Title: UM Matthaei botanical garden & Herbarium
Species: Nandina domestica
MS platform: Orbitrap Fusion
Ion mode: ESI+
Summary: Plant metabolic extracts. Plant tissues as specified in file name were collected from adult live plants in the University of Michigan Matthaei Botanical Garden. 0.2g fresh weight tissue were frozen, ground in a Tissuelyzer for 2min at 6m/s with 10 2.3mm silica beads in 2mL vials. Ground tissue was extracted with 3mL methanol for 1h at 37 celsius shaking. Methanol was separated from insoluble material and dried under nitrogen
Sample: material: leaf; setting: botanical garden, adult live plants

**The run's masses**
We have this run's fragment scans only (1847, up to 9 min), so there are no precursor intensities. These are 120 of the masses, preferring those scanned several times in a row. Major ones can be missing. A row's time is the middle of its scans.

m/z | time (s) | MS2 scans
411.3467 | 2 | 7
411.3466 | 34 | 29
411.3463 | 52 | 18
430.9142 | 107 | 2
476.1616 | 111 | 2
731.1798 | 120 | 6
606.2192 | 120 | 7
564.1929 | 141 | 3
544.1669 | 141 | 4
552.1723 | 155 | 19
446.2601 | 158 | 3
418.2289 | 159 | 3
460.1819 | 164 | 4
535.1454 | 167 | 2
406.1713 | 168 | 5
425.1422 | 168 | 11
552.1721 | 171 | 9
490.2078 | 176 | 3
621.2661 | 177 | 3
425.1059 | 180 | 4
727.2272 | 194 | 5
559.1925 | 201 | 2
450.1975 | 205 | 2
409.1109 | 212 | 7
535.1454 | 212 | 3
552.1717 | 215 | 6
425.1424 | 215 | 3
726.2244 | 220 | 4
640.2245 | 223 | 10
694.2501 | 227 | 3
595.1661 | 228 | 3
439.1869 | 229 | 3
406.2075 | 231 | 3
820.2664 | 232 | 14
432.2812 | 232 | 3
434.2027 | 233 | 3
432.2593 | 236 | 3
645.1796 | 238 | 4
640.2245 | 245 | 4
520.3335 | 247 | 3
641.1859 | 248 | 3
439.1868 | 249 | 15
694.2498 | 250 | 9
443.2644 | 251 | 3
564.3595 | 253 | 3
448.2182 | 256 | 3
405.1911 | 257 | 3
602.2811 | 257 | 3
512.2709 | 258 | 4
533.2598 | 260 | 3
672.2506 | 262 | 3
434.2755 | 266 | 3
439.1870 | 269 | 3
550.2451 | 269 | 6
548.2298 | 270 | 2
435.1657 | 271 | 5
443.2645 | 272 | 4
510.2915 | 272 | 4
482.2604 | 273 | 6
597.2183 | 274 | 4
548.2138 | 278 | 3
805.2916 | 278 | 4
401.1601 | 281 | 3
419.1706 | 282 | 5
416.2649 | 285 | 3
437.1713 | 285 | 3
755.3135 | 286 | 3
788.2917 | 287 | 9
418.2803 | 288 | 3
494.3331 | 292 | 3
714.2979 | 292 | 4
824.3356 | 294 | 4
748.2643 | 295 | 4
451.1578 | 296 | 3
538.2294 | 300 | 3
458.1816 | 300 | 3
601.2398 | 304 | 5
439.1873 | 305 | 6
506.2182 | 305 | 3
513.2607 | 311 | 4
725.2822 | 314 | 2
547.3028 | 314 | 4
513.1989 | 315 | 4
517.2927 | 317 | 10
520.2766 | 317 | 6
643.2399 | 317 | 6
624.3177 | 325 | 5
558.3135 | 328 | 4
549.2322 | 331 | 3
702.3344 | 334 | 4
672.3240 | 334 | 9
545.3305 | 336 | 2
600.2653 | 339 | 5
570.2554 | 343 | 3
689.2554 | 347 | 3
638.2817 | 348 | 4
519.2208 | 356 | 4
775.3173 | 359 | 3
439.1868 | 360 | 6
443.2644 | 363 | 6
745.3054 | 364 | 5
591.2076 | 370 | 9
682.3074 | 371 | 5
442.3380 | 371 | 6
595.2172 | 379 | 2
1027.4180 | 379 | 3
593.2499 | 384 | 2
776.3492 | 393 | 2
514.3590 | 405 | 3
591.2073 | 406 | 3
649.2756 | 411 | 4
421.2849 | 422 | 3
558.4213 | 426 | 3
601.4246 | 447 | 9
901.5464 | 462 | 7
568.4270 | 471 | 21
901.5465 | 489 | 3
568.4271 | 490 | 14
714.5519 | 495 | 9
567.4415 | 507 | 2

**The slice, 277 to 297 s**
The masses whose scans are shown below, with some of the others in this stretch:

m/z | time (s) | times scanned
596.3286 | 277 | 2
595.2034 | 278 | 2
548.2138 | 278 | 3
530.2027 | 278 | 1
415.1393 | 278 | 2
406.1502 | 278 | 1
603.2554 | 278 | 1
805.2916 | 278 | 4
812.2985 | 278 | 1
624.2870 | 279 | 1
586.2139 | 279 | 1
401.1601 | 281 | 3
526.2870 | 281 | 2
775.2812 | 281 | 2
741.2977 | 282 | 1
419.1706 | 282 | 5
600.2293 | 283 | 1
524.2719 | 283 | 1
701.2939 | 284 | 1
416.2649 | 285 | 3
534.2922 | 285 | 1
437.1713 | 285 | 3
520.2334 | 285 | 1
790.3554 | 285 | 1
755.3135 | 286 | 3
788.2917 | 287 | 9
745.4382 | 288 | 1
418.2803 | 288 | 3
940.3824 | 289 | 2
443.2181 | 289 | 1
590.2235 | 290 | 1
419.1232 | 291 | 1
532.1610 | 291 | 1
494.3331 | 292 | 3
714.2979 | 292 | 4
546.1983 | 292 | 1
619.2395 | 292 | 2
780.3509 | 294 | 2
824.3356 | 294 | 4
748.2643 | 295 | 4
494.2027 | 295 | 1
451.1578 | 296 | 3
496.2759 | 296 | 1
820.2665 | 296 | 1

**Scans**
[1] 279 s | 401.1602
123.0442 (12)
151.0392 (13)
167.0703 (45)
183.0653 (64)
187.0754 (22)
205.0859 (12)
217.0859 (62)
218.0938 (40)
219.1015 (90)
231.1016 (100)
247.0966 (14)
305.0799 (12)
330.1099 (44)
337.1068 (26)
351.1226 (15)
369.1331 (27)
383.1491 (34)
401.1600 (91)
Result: Composition C22H25O7+; not identified further.
Peak assignments:
401.1600 precursor
383.1491 C22H23O6+
369.1331 C21H21O6+
351.1226 C21H19O5+
337.1068 C20H17O5+
330.1099 C18H18O6+•
305.0799 C19H13O4+
247.0966 C14H15O4+
231.1016 C14H15O3+
219.1015 C13H15O3+
218.0938 C13H14O3+•
217.0859 C13H13O3+
205.0859 C12H13O3+
187.0754 C12H11O2+
183.0653 C9H11O4+
167.0703 C9H11O3+
151.0392 C8H7O3+
123.0442 C7H7O2+

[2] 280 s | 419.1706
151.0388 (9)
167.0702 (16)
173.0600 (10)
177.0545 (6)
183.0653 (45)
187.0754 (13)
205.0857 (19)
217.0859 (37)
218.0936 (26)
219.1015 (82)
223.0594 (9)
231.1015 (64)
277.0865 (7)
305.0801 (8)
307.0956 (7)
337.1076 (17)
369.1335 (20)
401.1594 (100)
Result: Ion C22H27O8+, likely [M+H]+ of C22H26O8; structure open.
Peak assignments:
401.1594 C22H25O7+
369.1335 C21H21O6+
337.1076 C20H17O5+
307.0956 C19H15O4+
305.0801 C19H13O4+
231.1015 C14H15O3+
223.0594 C11H11O5+
219.1015 C13H15O3+
218.0936 C13H14O3+•
217.0859 C13H13O3+
205.0857 C12H13O3+
187.0754 C12H11O2+
183.0653 C9H11O4+
177.0545 C10H9O3+
173.0600 C11H9O2+
167.0702 C9H11O3+
151.0388 C8H7O3+

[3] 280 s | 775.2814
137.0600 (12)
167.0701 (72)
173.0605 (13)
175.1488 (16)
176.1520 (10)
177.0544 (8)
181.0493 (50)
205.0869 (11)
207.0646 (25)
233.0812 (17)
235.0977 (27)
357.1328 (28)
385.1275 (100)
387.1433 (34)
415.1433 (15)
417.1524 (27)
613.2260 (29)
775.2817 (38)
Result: Composition C38H47O17+; not identified further.
Peak assignments:
775.2817 precursor
613.2260 C32H37O12+
415.1433 C15H27O13+
387.1433 C21H23O7+
385.1275 C21H21O7+
357.1328 C20H21O6+
235.0977 C13H15O4+
233.0812 C13H13O4+
207.0646 C11H11O4+
205.0869 C12H13O3+
181.0493 C9H9O4+
177.0544 C10H9O3+
175.1488 C13H19+
173.0605 C11H9O2+
167.0701 C9H11O3+
137.0600 C8H9O2+

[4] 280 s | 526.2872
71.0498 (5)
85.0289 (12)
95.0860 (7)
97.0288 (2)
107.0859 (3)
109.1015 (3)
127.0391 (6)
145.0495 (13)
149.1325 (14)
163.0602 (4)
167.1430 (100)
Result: Ion C23H44NO12+, likely [M+NH4]+ of C23H40O12; structure open.
Peak assignments:
167.1430 C11H19O+
163.0602 C6H11O5+
149.1325 C11H17+
145.0495 C6H9O4+
127.0391 C6H7O3+
95.0860 C7H11+
85.0289 C4H5O2+
71.0498 C4H7O+

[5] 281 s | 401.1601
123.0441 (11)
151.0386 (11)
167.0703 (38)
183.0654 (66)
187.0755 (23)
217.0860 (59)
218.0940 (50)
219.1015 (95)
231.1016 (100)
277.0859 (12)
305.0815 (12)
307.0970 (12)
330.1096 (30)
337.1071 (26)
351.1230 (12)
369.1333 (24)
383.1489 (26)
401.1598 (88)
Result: Appears at about the same time as scan 2, and together they fit one molecule, C22H26O8, as [M+H]+ there and [M+H-H2O]+ here. The ion is then C22H25O7+.
Peak assignments:
401.1598 precursor
383.1489 C22H23O6+
369.1333 C21H21O6+
351.1230 C21H19O5+
337.1071 C20H17O5+
330.1096 C18H18O6+•
307.0970 C19H15O4+
305.0815 C19H13O4+
231.1016 C14H15O3+
219.1015 C13H15O3+
218.0940 C13H14O3+•
217.0860 C13H13O3+
187.0755 C12H11O2+
183.0654 C9H11O4+
167.0703 C9H11O3+
151.0386 C8H7O3+
123.0441 C7H7O2+

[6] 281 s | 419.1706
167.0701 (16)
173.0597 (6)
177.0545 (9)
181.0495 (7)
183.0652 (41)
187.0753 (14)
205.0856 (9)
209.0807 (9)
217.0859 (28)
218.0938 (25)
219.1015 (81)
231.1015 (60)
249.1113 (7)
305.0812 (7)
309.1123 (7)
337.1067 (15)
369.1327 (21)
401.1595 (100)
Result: Composition C22H27O8+; not identified further.
Peak assignments:
401.1595 C22H25O7+
369.1327 C21H21O6+
337.1067 C20H17O5+
309.1123 C19H17O4+
305.0812 C19H13O4+
249.1113 C14H17O4+
231.1015 C14H15O3+
219.1015 C13H15O3+
218.0938 C13H14O3+•
217.0859 C13H13O3+
209.0807 C11H13O4+
205.0856 C12H13O3+
187.0753 C12H11O2+
183.0652 C9H11O4+
181.0495 C9H9O4+
177.0545 C10H9O3+
173.0597 C11H9O2+
167.0701 C9H11O3+

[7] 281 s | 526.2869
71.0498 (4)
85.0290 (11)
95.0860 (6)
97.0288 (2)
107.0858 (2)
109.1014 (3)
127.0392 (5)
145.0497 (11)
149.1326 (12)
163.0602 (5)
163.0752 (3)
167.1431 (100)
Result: Ion C23H44NO12+, likely [M+NH4]+ of C23H40O12; structure open.
Peak assignments:
167.1431 C11H19O+
163.0602 C6H11O5+
149.1326 C11H17+
145.0497 C6H9O4+
127.0392 C6H7O3+
95.0860 C7H11+
85.0290 C4H5O2+
71.0498 C4H7O+

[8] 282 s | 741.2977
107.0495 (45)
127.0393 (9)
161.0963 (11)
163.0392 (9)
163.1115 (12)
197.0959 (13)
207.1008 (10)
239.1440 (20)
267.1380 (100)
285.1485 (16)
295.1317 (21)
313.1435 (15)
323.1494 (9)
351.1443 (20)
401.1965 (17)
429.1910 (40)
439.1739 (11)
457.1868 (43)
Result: Best ion formula, uncertain: C35H49O17+.
Peak assignments:
457.1868 C25H29O8+
439.1739 C25H27O7+
429.1910 C24H29O7+
401.1965 C23H29O6+
351.1443 C18H23O7+
323.1494 C17H23O6+
313.1435 C19H21O4+
295.1317 C19H19O3+
285.1485 C18H21O3+
267.1380 C18H19O2+
239.1440 C17H19O+
207.1008 C12H15O3+
197.0959 C14H13O+
163.1115 C11H15O+
163.0392 C9H7O3+
161.0963 C11H13O+
127.0393 C6H7O3+
107.0495 C7H7O+

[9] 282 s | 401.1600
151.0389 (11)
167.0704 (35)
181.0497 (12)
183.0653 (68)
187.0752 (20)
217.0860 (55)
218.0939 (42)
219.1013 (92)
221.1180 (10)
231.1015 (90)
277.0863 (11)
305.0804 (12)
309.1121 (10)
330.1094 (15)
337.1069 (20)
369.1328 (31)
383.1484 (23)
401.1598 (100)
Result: Comes out with scan 2, and together they fit one molecule, C22H26O8, as [M+H]+ there and [M+H-H2O]+ here. The ion is then C22H25O7+.
Peak assignments:
401.1598 precursor
383.1484 C22H23O6+
369.1328 C21H21O6+
337.1069 C20H17O5+
330.1094 C18H18O6+•
309.1121 C19H17O4+
305.0804 C19H13O4+
231.1015 C14H15O3+
221.1180 C13H17O3+
219.1013 C13H15O3+
218.0939 C13H14O3+•
217.0860 C13H13O3+
187.0752 C12H11O2+
183.0653 C9H11O4+
181.0497 C9H9O4+
167.0704 C9H11O3+
151.0389 C8H7O3+

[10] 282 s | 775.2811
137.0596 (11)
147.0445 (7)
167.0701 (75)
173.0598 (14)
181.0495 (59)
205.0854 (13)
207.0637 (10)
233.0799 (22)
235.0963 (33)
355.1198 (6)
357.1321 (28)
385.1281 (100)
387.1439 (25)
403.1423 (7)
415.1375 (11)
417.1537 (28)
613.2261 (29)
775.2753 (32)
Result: Composition C38H47O17+; not identified further. Class: Lignan glycosides.
Peak assignments:
775.2753 precursor
613.2261 C32H37O12+
417.1537 C22H25O8+
415.1375 C22H23O8+
387.1439 C21H23O7+
385.1281 C21H21O7+
357.1321 C20H21O6+
355.1198 C20H19O6+
235.0963 C13H15O4+
233.0799 C13H13O4+
205.0854 C12H13O3+
181.0495 C9H9O4+
173.0598 C11H9O2+
167.0701 C9H11O3+
147.0445 C9H7O2+
137.0596 C8H9O2+

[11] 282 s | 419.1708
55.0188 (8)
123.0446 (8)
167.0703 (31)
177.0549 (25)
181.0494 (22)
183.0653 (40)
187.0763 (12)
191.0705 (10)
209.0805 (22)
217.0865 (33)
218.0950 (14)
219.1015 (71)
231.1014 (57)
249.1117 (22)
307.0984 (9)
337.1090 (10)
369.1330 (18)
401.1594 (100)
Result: Ion C22H27O8+, likely [M+H]+ of C22H26O8; structure open.
Peak assignments:
401.1594 C22H25O7+
369.1330 C21H21O6+
337.1090 C20H17O5+
307.0984 C19H15O4+
249.1117 C14H17O4+
231.1014 C14H15O3+
219.1015 C13H15O3+
218.0950 C13H14O3+•
217.0865 C13H13O3+
209.0805 C11H13O4+
191.0705 C11H11O3+
187.0763 C12H11O2+
183.0653 C9H11O4+
181.0494 C9H9O4+
177.0549 C10H9O3+
167.0703 C9H11O3+
123.0446 C7H7O2+
55.0188 C3H3O+

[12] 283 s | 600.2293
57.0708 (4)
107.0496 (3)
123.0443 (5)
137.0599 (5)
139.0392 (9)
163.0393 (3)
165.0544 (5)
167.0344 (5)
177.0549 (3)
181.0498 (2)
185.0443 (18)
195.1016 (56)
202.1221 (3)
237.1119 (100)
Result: Best ion formula, uncertain: C27H38NO14+. A better scan would help confirm this.
Peak assignments:
237.1119 C13H17O4+
195.1016 C11H15O3+
185.0443 C8H9O5+
167.0344 C8H7O4+
165.0544 C9H9O3+
139.0392 C7H7O3+
137.0599 C8H9O2+
123.0443 C7H7O2+

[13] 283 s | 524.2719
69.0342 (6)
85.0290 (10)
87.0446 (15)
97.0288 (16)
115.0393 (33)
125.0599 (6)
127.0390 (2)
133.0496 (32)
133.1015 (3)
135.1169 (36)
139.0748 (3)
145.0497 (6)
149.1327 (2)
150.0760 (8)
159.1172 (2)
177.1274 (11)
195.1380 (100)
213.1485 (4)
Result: Ion C23H42NO12+, likely [M+NH4]+ of C23H38O12; structure open.
Peak assignments:
213.1485 C12H21O3+
195.1380 C12H19O2+
177.1274 C12H17O+
150.0760 C5H12NO4+
145.0497 C6H9O4+
135.1169 C10H15+
133.0496 C5H9O4+
125.0599 C7H9O2+
115.0393 C5H7O3+
97.0288 C5H5O2+
87.0446 C4H7O2+
85.0290 C4H5O2+
69.0342 C4H5O+
Chance of each structure for C23H38O12 [M+NH4]+:
CCC=CCC1C(CC(=O)O)CCC1OC1OC(COC2OCC(O)(CO)C2O)C(O)C(O)C1O (in silico): 0.08
CCC=CCC1C(CC(=O)O)CCC1OC1OC(CO)C(O)C(O)C1OC1OCC(O)(CO)C1O (in silico): 0.04
other: 0.88

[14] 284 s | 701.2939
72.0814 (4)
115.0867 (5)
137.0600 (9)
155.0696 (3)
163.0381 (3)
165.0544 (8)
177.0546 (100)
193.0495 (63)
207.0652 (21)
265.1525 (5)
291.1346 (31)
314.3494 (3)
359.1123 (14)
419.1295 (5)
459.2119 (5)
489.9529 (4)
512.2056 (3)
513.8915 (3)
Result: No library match. Ranked ion formulas (unconfirmed): C42H39F2N4O4+ 0.38. By mass alone: 115.0867 C5H11N2O+.

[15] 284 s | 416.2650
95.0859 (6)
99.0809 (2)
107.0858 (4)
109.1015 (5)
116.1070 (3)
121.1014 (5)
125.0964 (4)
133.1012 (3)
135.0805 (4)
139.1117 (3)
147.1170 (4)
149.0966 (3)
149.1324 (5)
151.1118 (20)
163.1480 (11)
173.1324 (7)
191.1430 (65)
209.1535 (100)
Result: Ion C21H38NO7+, likely [M+NH4]+ of C21H34O7; structure open.
Peak assignments:
209.1535 C13H21O2+
191.1430 C13H19O+
173.1324 C13H17+
163.1480 C12H19+
151.1118 C10H15O+
149.1324 C11H17+
135.0805 C9H11O+
121.1014 C9H13+
109.1015 C8H13+
107.0858 C8H11+
95.0859 C7H11+

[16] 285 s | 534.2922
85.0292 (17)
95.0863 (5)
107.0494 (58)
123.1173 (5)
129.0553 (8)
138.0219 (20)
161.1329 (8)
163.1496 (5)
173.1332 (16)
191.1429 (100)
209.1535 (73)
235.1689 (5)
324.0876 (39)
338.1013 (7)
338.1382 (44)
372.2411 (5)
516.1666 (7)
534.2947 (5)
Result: Ion C25H44NO11+, likely [M+NH4]+ of C25H40O11; structure open.
Peak assignments:
534.2947 precursor
235.1689 C15H23O2+
209.1535 C13H21O2+
191.1429 C13H19O+
173.1332 C13H17+
161.1329 C12H17+
129.0553 C6H9O3+
123.1173 C9H15+
107.0494 C7H7O+
95.0863 C7H11+
85.0292 C4H5O2+
Chance of each structure for C25H40O11 [M+NH4]+:
Gusanlungionoside A, CC1=CC(=O)CC(C)(C)C1C=CC(C)OC1OC(CO)C(O)C(O)C1OC1OC(C)C(O)C(O)C1O: 0.32
Eriojaposide B, CC1=CC(=O)CC(C)(C)C1C=CC(C)OC1OC(COC2OC(C)C(O)C(O)C2O)C(O)C(O)C1O: 0.19
other: 0.49

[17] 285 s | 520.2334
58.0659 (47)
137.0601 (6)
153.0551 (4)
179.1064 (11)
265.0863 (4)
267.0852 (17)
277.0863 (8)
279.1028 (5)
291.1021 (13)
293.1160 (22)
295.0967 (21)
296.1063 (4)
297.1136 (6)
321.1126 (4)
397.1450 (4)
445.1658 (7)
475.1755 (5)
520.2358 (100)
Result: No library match. No formula scored well. Precursor loses C2H7N to 475.1755. By mass alone: 153.0551 C8H9O3+, 58.0659 C3H8N+.

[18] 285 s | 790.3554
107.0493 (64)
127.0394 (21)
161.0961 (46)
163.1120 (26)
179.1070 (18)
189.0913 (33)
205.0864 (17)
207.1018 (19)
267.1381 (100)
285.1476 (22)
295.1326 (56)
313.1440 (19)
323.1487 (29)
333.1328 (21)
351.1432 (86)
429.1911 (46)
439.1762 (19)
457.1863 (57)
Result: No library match. No formula scored well. By mass alone: 163.1120 C11H15O+, 127.0394 C6H7O3+, 107.0493 C7H7O+.

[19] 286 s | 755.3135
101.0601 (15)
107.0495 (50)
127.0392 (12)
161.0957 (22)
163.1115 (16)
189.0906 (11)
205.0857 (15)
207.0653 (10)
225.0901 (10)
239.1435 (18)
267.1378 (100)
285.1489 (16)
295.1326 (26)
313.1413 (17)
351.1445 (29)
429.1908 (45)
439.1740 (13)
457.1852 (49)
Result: Best ion formula, uncertain: C36H51O17+.
Peak assignments:
457.1852 C25H29O8+
439.1740 C25H27O7+
429.1908 C24H29O7+
351.1445 C18H23O7+
295.1326 C19H19O3+
285.1489 C18H21O3+
267.1378 C18H19O2+
239.1435 C17H19O+
225.0901 C15H13O2+
207.0653 C11H11O4+
205.0857 C12H13O3+
189.0906 C12H13O2+
163.1115 C11H15O+
161.0957 C11H13O+
127.0392 C6H7O3+
107.0495 C7H7O+
101.0601 C5H9O2+

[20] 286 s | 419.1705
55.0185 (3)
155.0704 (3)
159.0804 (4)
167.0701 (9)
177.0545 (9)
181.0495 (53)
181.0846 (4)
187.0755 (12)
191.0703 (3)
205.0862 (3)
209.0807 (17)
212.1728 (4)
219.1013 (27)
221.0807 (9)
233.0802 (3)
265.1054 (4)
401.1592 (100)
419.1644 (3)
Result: Ion C22H27O8+, likely [M+H]+ of C22H26O8; structure open.
Peak assignments:
401.1592 C22H25O7+
221.0807 C12H13O4+
219.1013 C13H15O3+
209.0807 C11H13O4+
187.0755 C12H11O2+
181.0495 C9H9O4+
177.0545 C10H9O3+
167.0701 C9H11O3+
159.0804 C11H11O+
Chance of each structure for C22H26O8 [M+H]+:
syringaresinol, COc1cc(C2OCC3C(c4cc(OC)c(O)c(OC)c4)OCC23)cc(OC)c1O: 0.08
COc1cc(C(=O)C2COC(c3cc(OC)c(O)c(OC)c3)C2C)cc(OC)c1O (in silico): 0.04
other: 0.88

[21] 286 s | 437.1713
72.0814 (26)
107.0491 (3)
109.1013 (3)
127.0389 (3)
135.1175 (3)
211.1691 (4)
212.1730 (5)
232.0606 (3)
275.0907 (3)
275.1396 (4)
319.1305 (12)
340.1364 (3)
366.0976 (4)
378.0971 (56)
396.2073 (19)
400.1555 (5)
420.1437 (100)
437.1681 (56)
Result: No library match. Ranked ion formulas (unconfirmed): C24H25N2O6+ 0.77; C19H30N2NaO6S+ 0.13; C22H27ClN4NaO2+ 0.10. Assuming C24H25N2O6+: assigned ions: 420.1437 C24H22NO6+, 378.0971 C21H16NO6+, 366.0976 C20H16NO6+, 319.1305 C16H19N2O5+, 275.1396 C15H19N2O3+, 72.0814 C4H10N+. Precursor loses NH3 to 420.1437, C3H9N to 378.0971.

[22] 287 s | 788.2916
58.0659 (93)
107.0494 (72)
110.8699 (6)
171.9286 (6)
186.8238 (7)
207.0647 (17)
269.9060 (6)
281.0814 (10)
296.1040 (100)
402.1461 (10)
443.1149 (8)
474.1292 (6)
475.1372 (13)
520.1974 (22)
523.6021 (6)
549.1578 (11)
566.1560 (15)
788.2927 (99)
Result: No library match. No formula scored well. By mass alone: 107.0494 C7H7O+, 58.0659 C3H8N+.

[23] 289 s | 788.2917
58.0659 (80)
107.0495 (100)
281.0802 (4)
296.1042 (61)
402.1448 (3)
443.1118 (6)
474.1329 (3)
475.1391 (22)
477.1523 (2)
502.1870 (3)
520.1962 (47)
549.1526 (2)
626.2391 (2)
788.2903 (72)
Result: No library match. No formula scored well. By mass alone: 107.0495 C7H7O+, 58.0659 C3H8N+.

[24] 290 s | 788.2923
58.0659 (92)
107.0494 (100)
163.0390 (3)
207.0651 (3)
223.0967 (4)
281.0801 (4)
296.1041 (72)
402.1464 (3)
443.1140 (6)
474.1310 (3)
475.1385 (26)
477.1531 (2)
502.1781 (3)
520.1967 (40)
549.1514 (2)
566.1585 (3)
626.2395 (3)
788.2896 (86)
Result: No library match. No formula scored well. By mass alone: 107.0494 C7H7O+, 58.0659 C3H8N+.

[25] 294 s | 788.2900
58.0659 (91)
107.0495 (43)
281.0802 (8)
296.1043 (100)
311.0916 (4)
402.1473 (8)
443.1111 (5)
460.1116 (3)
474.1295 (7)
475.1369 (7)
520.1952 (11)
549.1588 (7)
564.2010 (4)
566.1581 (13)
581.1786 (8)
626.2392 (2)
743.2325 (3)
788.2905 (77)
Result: Best ion formula, uncertain: C42H46NO14+. Another ion of the same compound would help confirm this.
Peak assignments:
788.2905 precursor
581.1786 C34H29O9+
566.1581 C33H26O9+•
549.1588 C26H29O13+
520.1952 C29H30NO8+
475.1369 C27H23O8+
443.1111 C26H19O7+
311.0916 C18H15O5+
296.1043 C18H16O4+•
281.0802 C17H13O4+
107.0495 C7H7O+
58.0659 C3H8N+

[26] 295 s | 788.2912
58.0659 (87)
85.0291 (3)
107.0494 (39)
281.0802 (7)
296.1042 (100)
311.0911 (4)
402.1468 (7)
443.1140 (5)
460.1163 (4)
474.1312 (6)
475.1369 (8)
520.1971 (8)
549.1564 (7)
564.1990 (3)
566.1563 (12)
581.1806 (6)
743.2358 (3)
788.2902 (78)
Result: Best ion formula, uncertain: C42H46NO14+. Another ion of the same compound would help confirm this.
Peak assignments:
788.2902 precursor
581.1806 C34H29O9+
566.1563 C33H26O9+•
549.1564 C33H25O8+
520.1971 C29H30NO8+
475.1369 C27H23O8+
443.1140 C26H19O7+
296.1042 C18H16O4+•
281.0802 C17H13O4+
107.0494 C7H7O+
58.0659 C3H8N+

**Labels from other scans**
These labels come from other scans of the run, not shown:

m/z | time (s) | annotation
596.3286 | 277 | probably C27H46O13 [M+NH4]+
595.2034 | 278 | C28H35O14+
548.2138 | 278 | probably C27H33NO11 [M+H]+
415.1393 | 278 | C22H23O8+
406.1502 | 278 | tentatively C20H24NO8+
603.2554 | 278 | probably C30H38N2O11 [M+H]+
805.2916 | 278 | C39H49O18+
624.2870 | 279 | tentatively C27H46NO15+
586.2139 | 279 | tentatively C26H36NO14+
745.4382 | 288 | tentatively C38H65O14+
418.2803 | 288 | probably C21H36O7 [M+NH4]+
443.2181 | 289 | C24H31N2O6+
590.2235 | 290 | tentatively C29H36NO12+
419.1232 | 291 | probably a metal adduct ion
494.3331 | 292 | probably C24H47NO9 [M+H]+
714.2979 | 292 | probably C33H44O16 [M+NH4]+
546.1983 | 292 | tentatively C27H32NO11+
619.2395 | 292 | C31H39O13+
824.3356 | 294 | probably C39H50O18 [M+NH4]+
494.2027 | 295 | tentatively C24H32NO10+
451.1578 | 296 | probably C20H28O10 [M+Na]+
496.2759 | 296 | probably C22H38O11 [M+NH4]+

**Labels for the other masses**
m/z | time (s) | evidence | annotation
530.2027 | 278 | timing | probably [M+H-H2O]+ of the molecule that gives 548.2138 (C27H33NO11)
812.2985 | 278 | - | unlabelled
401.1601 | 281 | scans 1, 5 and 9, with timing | probably [M+H-H2O]+ of the molecule that gives 419.1706 (C22H26O8)
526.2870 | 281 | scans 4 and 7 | probably C23H40O12 [M+NH4]+
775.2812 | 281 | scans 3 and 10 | C38H47O17+
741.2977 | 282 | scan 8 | tentatively C35H49O17+
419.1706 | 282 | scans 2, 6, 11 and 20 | probably C22H26O8 [M+H]+
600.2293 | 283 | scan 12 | tentatively C27H38NO14+
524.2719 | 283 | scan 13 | probably C23H38O12 [M+NH4]+
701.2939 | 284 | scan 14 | unlabelled
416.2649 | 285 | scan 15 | probably C21H34O7 [M+NH4]+
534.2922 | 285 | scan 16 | probably C25H40O11 [M+NH4]+
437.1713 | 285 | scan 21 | unlabelled
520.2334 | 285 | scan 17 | unlabelled
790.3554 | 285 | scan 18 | unlabelled
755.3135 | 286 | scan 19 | tentatively C36H51O17+
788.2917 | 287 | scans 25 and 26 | tentatively C42H46NO14+
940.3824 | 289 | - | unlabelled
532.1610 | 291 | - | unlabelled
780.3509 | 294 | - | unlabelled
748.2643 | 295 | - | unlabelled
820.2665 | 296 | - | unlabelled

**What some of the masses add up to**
- At 278 s, 2 masses probably come from one molecule, C27H33NO11: 548.2138 [M+H]+ and 530.2027 [M+H-H2O]+.
- At 282 s, 2 masses probably come from one molecule, C22H26O8: 419.1706 [M+H]+ and 401.1601 [M+H-H2O]+.